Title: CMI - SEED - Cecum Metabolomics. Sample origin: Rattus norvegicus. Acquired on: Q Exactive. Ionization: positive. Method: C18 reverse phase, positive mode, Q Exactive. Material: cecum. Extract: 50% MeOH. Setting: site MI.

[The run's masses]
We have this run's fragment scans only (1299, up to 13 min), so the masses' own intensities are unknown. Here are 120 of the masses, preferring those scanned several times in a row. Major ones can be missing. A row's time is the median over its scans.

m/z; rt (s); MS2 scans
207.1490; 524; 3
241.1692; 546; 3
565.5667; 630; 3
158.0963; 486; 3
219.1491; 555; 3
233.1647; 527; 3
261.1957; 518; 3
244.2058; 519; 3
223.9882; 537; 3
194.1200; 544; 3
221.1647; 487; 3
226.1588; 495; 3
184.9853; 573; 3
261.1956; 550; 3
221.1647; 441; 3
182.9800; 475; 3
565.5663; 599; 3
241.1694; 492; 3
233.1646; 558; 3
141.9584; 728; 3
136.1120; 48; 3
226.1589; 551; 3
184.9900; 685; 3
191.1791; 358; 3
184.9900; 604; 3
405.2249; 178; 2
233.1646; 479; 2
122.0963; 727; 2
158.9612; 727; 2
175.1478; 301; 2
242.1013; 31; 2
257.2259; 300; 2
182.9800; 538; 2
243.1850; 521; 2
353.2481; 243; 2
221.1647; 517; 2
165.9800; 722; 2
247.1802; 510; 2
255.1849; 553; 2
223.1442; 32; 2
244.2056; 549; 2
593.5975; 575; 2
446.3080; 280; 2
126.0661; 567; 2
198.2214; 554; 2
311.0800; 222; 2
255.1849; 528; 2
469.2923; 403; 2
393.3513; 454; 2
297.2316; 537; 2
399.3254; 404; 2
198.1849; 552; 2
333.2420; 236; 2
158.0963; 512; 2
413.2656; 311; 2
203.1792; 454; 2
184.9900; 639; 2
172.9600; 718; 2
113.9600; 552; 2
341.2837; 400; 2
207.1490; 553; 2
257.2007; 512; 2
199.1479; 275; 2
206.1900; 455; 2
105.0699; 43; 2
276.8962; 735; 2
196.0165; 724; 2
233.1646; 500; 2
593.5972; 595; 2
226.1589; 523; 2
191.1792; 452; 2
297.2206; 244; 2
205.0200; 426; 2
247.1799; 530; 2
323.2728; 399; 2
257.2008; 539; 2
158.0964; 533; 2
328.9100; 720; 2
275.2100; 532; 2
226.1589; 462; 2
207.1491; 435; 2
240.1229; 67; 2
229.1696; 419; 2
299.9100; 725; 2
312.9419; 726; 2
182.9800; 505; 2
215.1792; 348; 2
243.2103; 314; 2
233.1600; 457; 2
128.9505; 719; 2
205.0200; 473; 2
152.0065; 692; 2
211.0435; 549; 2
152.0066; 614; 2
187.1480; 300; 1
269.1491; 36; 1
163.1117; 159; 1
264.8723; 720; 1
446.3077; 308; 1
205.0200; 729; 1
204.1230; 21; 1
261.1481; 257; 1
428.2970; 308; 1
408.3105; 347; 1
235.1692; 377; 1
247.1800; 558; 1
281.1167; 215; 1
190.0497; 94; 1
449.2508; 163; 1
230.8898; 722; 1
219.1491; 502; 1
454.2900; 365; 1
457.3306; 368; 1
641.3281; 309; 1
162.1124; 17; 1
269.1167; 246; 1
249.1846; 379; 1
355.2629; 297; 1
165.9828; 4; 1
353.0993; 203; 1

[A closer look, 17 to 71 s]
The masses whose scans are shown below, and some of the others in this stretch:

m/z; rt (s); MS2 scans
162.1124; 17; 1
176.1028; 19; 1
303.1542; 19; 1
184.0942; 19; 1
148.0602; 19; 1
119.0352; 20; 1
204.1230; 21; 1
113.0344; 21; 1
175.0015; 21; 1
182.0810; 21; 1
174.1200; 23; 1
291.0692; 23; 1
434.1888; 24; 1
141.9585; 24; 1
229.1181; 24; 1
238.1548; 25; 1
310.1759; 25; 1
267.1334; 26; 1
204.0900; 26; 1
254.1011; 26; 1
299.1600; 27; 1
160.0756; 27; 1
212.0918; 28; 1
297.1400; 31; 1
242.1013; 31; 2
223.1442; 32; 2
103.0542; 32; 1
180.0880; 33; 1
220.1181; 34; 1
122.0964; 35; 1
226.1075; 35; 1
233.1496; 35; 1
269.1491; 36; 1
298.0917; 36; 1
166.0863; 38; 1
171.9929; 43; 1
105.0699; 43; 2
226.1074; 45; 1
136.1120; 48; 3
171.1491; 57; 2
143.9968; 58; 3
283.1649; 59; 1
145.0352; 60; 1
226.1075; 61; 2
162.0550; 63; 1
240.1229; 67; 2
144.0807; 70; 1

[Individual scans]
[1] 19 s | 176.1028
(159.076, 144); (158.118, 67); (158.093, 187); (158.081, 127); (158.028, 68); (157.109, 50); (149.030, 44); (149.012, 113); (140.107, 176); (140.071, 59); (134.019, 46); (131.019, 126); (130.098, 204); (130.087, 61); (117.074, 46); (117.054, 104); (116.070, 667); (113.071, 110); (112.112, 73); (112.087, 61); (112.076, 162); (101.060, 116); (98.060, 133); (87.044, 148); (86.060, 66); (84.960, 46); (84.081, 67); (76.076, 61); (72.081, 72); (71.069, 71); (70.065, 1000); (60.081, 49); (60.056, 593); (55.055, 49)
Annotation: Ion C6H14N3O3+, likely [M+H]+ of C6H13N3O3; structure open. (p = 0.97).
Chance of each structure for C6H13N3O3 [M+H]+: 0.30 Citrulline, NC(=O)NCCCC(N)C(=O)O; 0.11 5-Guanidino-2-hydroxypentanoic acid, N=C(N)NCCCC(O)C(=O)O; 0.59 not listed
Peak assignments: 55.055 C4H7+; 60.081 C3H10N+; 70.065 C4H8N+; 72.081 C4H10N+; 76.076 C3H10NO+; 84.081 C5H10N+ loss of CH4N2O3; 86.060 C4H8NO+ loss of C2H6N2O2; 87.044 C4H7O2+ loss of C2H7N3O; 98.060 C5H8NO+ loss of CH6N2O2; 101.060 C5H9O2+ loss of CH5N3O; 112.087 C5H10N3+ loss of CH2O2 + H2O; 113.071 C5H9N2O+ loss of CH5NO2; 116.070 C5H10NO2+ loss of CH4N2O; 117.054 C5H9O3+ loss of CH5N3; 130.098 C5H12N3O+ loss of CH2O2; 158.093 C6H12N3O2+ loss of H2O; 159.076 C6H11N2O3+ loss of NH3

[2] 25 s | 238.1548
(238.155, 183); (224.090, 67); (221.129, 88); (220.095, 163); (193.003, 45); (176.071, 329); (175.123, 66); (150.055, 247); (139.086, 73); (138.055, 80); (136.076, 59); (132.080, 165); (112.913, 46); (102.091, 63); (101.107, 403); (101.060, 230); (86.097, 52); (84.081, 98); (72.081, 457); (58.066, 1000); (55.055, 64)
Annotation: Composition C12H20N3O2+; not identified further. (p = 0.92).
Peak assignments: 55.055 C4H7+; 58.066 C3H8N+; 72.081 C4H10N+; 84.081 C5H10N+; 86.097 C5H12N+; 101.060 C5H9O2+; 101.107 C5H13N2+; 102.091 C5H12NO+; 132.080 C9H10N+; 136.076 C8H10NO+; 138.055 C7H8NO2+; 139.086 C7H11N2O+ loss of C5H9NO; 150.055 C8H8NO2+ loss of C4H12N2; 175.123 C11H15N2+ loss of CH5NO2; 221.129 C12H17N2O2+ loss of NH3; 238.155 C12H20N3O2+ (precursor)

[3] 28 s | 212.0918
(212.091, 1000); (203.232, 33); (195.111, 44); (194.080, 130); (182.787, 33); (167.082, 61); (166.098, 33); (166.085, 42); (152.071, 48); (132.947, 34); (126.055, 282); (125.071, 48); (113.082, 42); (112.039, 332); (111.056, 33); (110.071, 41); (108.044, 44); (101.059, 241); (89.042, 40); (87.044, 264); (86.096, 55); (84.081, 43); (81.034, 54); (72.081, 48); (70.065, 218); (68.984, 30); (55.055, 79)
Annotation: Composition C10H14NO4+; not identified further. (p = 0.99).
Peak assignments: 55.055 C4H7+; 70.065 C4H8N+; 72.081 C4H10N+; 81.034 C5H5O+; 84.081 C5H10N+; 87.044 C4H7O2+; 101.059 C5H9O2+; 108.044 C6H6NO+; 112.039 C5H6NO2+; 126.055 C6H8NO2+ loss of C4H6O2; 152.071 C8H10NO2+ loss of C2H4O2; 212.091 C10H14NO4+ (precursor)

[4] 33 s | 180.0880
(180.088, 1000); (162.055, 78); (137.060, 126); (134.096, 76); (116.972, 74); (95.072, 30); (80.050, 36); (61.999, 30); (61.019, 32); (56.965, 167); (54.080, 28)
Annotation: Low-mass fragments fit 137.060 C8H9O2+, 134.096 C9H12N+. No confident formula. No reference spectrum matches.

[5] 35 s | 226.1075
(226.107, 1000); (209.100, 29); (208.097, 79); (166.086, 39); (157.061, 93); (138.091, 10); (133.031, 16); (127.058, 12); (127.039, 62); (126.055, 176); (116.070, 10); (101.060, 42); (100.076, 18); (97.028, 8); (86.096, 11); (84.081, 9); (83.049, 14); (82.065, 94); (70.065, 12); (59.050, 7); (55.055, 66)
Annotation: Composition C11H16NO4+; not identified further. (p = 0.98).
Peak assignments: 55.055 C4H7+; 59.050 C3H7O+; 70.065 C4H8N+; 82.065 C5H8N+; 83.049 C5H7O+; 84.081 C5H10N+; 86.096 C5H12N+; 97.028 C5H5O2+; 100.076 C5H10NO+; 101.060 C5H9O2+; 116.070 C5H10NO2+; 126.055 C6H8NO2+; 127.039 C6H7O3+ loss of C5H9NO; 138.091 C8H12NO+ loss of C3H4O3; 166.086 C9H12NO2+ loss of C2H4O2; 208.097 C11H14NO3+ loss of H2O; 226.107 C11H16NO4+ (precursor)

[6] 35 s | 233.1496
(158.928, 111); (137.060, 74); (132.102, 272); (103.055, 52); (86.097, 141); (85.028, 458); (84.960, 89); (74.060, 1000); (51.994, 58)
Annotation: Ion C10H21N2O4+, likely [M+H]+ of C10H20N2O4; structure open. (p = 0.98). Class: Carboxylic acids and derivatives.
Peak assignments: 74.060 C3H8NO+; 85.028 C4H5O2+; 86.097 C5H12N+; 103.055 C8H7+; 132.102 C6H14NO2+; 137.060 C8H9O2+

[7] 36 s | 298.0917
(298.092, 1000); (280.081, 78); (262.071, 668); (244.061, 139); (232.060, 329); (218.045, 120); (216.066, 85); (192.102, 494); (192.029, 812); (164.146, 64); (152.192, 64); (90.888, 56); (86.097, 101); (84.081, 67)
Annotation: Ion C13H16NO7+, likely [M+H]+ of C13H15NO7; structure open. (p = 0.85).
Peak assignments: 84.081 C5H10N+; 86.097 C5H12N+; 192.029 C9H6NO4+; 192.102 C11H14NO2+; 216.066 C12H10NO3+; 218.045 C11H8NO4+; 232.060 C12H10NO4+; 244.061 C13H10NO4+ loss of 3 H2O; 262.071 C13H12NO5+ loss of 2 H2O; 280.081 C13H14NO6+ loss of H2O; 298.092 C13H16NO7+ (precursor)

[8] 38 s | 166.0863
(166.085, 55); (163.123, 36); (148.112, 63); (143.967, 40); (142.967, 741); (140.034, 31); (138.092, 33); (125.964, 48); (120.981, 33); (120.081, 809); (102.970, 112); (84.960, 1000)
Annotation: Composition C9H12NO2+; not identified further. Much of the strong signal is not assigned to this ion.

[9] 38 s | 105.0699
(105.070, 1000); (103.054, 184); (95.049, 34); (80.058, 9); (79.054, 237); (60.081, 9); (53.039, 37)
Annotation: Composition C8H9+; not identified further. (p = 1.00).
Peak assignments: 53.039 C4H5+ loss of C4H4; 79.054 C6H7+ loss of C2H2; 105.070 C8H9+ (precursor)

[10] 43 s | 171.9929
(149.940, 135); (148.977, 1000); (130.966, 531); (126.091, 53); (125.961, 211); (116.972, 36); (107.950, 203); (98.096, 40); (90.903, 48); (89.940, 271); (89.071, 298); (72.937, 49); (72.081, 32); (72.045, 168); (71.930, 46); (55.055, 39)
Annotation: Likely inorganic or metal-containing ion. (p = 0.80)

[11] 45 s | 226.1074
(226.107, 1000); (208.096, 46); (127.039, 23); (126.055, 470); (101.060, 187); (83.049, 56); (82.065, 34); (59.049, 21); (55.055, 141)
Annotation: Ion C11H16NO4+, likely [M+H]+ of C11H15NO4; structure open. (p = 0.95).
Chance of each structure for C11H15NO4 [M+H]+: 0.17 5-(3-hydroxy-2-methyl-4-oxo-1-pyridinyl)pentanoic acid, Cc1c(O)c(=O)ccn1CCCCC(=O)O; 0.06 Cc1cc(O)cc(=O)n1CCCCC(=O)O (in silico); 0.77 not listed
Peak assignments: 55.055 C4H7+; 59.049 C3H7O+; 82.065 C5H8N+; 83.049 C5H7O+; 101.060 C5H9O2+; 126.055 C6H8NO2+; 127.039 C6H7O3+ loss of C5H9NO; 208.096 C11H14NO3+ loss of H2O; 226.107 C11H16NO4+ (precursor)

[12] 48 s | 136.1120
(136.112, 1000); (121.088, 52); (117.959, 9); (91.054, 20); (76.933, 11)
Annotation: Composition C9H14N+; not identified further. (p = 1.00).
Peak assignments: 91.054 C7H7+ loss of C2H7N; 121.088 C8H11N+•; 136.112 C9H14N+ (precursor)

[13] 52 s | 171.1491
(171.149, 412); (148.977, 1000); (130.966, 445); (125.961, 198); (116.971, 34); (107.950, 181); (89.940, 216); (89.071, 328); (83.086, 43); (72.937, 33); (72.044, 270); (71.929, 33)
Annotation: Tentative composition C9H19N2O+. Much of the strong signal is not assigned to this ion.

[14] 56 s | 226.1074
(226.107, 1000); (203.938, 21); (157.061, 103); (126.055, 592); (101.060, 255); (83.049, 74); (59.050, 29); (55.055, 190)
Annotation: Tentative composition C11H16NO4+. (p = 0.63).
Chance of each structure for C11H15NO4 [M+H]+: 0.35 5-(3-hydroxy-2-methyl-4-oxo-1-pyridinyl)pentanoic acid, Cc1c(O)c(=O)ccn1CCCCC(=O)O; 0.65 not listed
Peak assignments: 55.055 C4H7+; 59.050 C3H7O+; 83.049 C5H7O+; 101.060 C5H9O2+; 126.055 C6H8NO2+; 226.107 C11H16NO4+ (precursor)

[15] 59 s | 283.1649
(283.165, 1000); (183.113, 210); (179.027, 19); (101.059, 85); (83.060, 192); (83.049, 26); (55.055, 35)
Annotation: Tentative composition C14H23N2O4+. (p = 0.62).
Chance of each structure for C14H23N2O4 [M]+: 0.16 Cc1n(CCCCC(=O)O)cc[n+]1CCCCC(=O)O (in silico); 0.84 not listed
Peak assignments: 55.055 C4H7+; 83.049 C5H7O+; 83.060 C4H7N2+; 101.059 C5H9O2+; 183.113 C9H15N2O2+; 283.165 C14H23N2O4+ (precursor)

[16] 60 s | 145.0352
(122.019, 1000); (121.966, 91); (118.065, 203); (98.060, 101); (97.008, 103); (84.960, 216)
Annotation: No confident formula. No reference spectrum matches.

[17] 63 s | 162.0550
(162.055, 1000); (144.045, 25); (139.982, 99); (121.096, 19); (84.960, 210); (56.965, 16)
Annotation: Tentative composition C9H8NO2+.

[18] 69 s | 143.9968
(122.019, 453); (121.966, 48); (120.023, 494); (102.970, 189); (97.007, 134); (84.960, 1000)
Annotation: Likely inorganic or metal-containing ion. A better scan would help confirm this. (p = 0.78)

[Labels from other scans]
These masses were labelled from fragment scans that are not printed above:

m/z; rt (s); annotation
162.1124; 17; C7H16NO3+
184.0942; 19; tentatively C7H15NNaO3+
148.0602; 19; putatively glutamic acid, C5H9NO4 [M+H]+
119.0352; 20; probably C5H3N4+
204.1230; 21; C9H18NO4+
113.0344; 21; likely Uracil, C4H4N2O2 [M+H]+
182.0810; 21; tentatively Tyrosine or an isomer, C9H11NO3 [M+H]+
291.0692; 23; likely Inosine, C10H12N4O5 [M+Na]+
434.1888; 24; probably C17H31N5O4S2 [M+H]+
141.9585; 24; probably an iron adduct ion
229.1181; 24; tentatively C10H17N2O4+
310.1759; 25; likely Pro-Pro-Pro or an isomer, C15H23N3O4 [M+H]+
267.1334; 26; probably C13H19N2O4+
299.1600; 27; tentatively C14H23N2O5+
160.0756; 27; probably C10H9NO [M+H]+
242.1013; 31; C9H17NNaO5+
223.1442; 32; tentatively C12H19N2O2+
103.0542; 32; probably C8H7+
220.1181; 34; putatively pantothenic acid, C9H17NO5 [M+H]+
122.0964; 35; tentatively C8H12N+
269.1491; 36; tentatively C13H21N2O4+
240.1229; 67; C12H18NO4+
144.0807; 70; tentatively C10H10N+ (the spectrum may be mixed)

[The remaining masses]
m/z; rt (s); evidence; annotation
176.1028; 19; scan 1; probably C6H13N3O3 [M+H]+
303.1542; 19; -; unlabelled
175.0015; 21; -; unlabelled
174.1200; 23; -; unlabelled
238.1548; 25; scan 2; C12H20N3O2+
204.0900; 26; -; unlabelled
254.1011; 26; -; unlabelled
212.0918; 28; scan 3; C10H14NO4+
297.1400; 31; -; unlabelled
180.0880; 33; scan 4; unlabelled
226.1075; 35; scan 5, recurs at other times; C11H16NO4+ (perhaps background, or a peak's tail)
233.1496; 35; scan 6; probably C10H20N2O4 [M+H]+
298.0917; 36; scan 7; probably C13H15NO7 [M+H]+
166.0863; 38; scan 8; probably C9H12NO2+ (the spectrum may be mixed)
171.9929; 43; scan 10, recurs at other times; probably an inorganic or metal-containing ion (perhaps background, or a peak's tail)
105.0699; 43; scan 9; C8H9+
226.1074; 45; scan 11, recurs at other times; probably C11H15NO4 [M+H]+ (perhaps background, or a peak's tail)
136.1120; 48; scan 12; C9H14N+
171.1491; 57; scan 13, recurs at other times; tentatively C9H19N2O+ (the spectrum may be mixed) (perhaps background, or a peak's tail)
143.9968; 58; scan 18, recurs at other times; probably an inorganic or metal-containing ion (perhaps background, or a peak's tail)
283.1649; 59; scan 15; tentatively C14H23N2O4+
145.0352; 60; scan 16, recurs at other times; unlabelled (perhaps background, or a peak's tail)
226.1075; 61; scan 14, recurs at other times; tentatively C11H16NO4+ (perhaps background, or a peak's tail)
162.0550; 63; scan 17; tentatively C9H8NO2+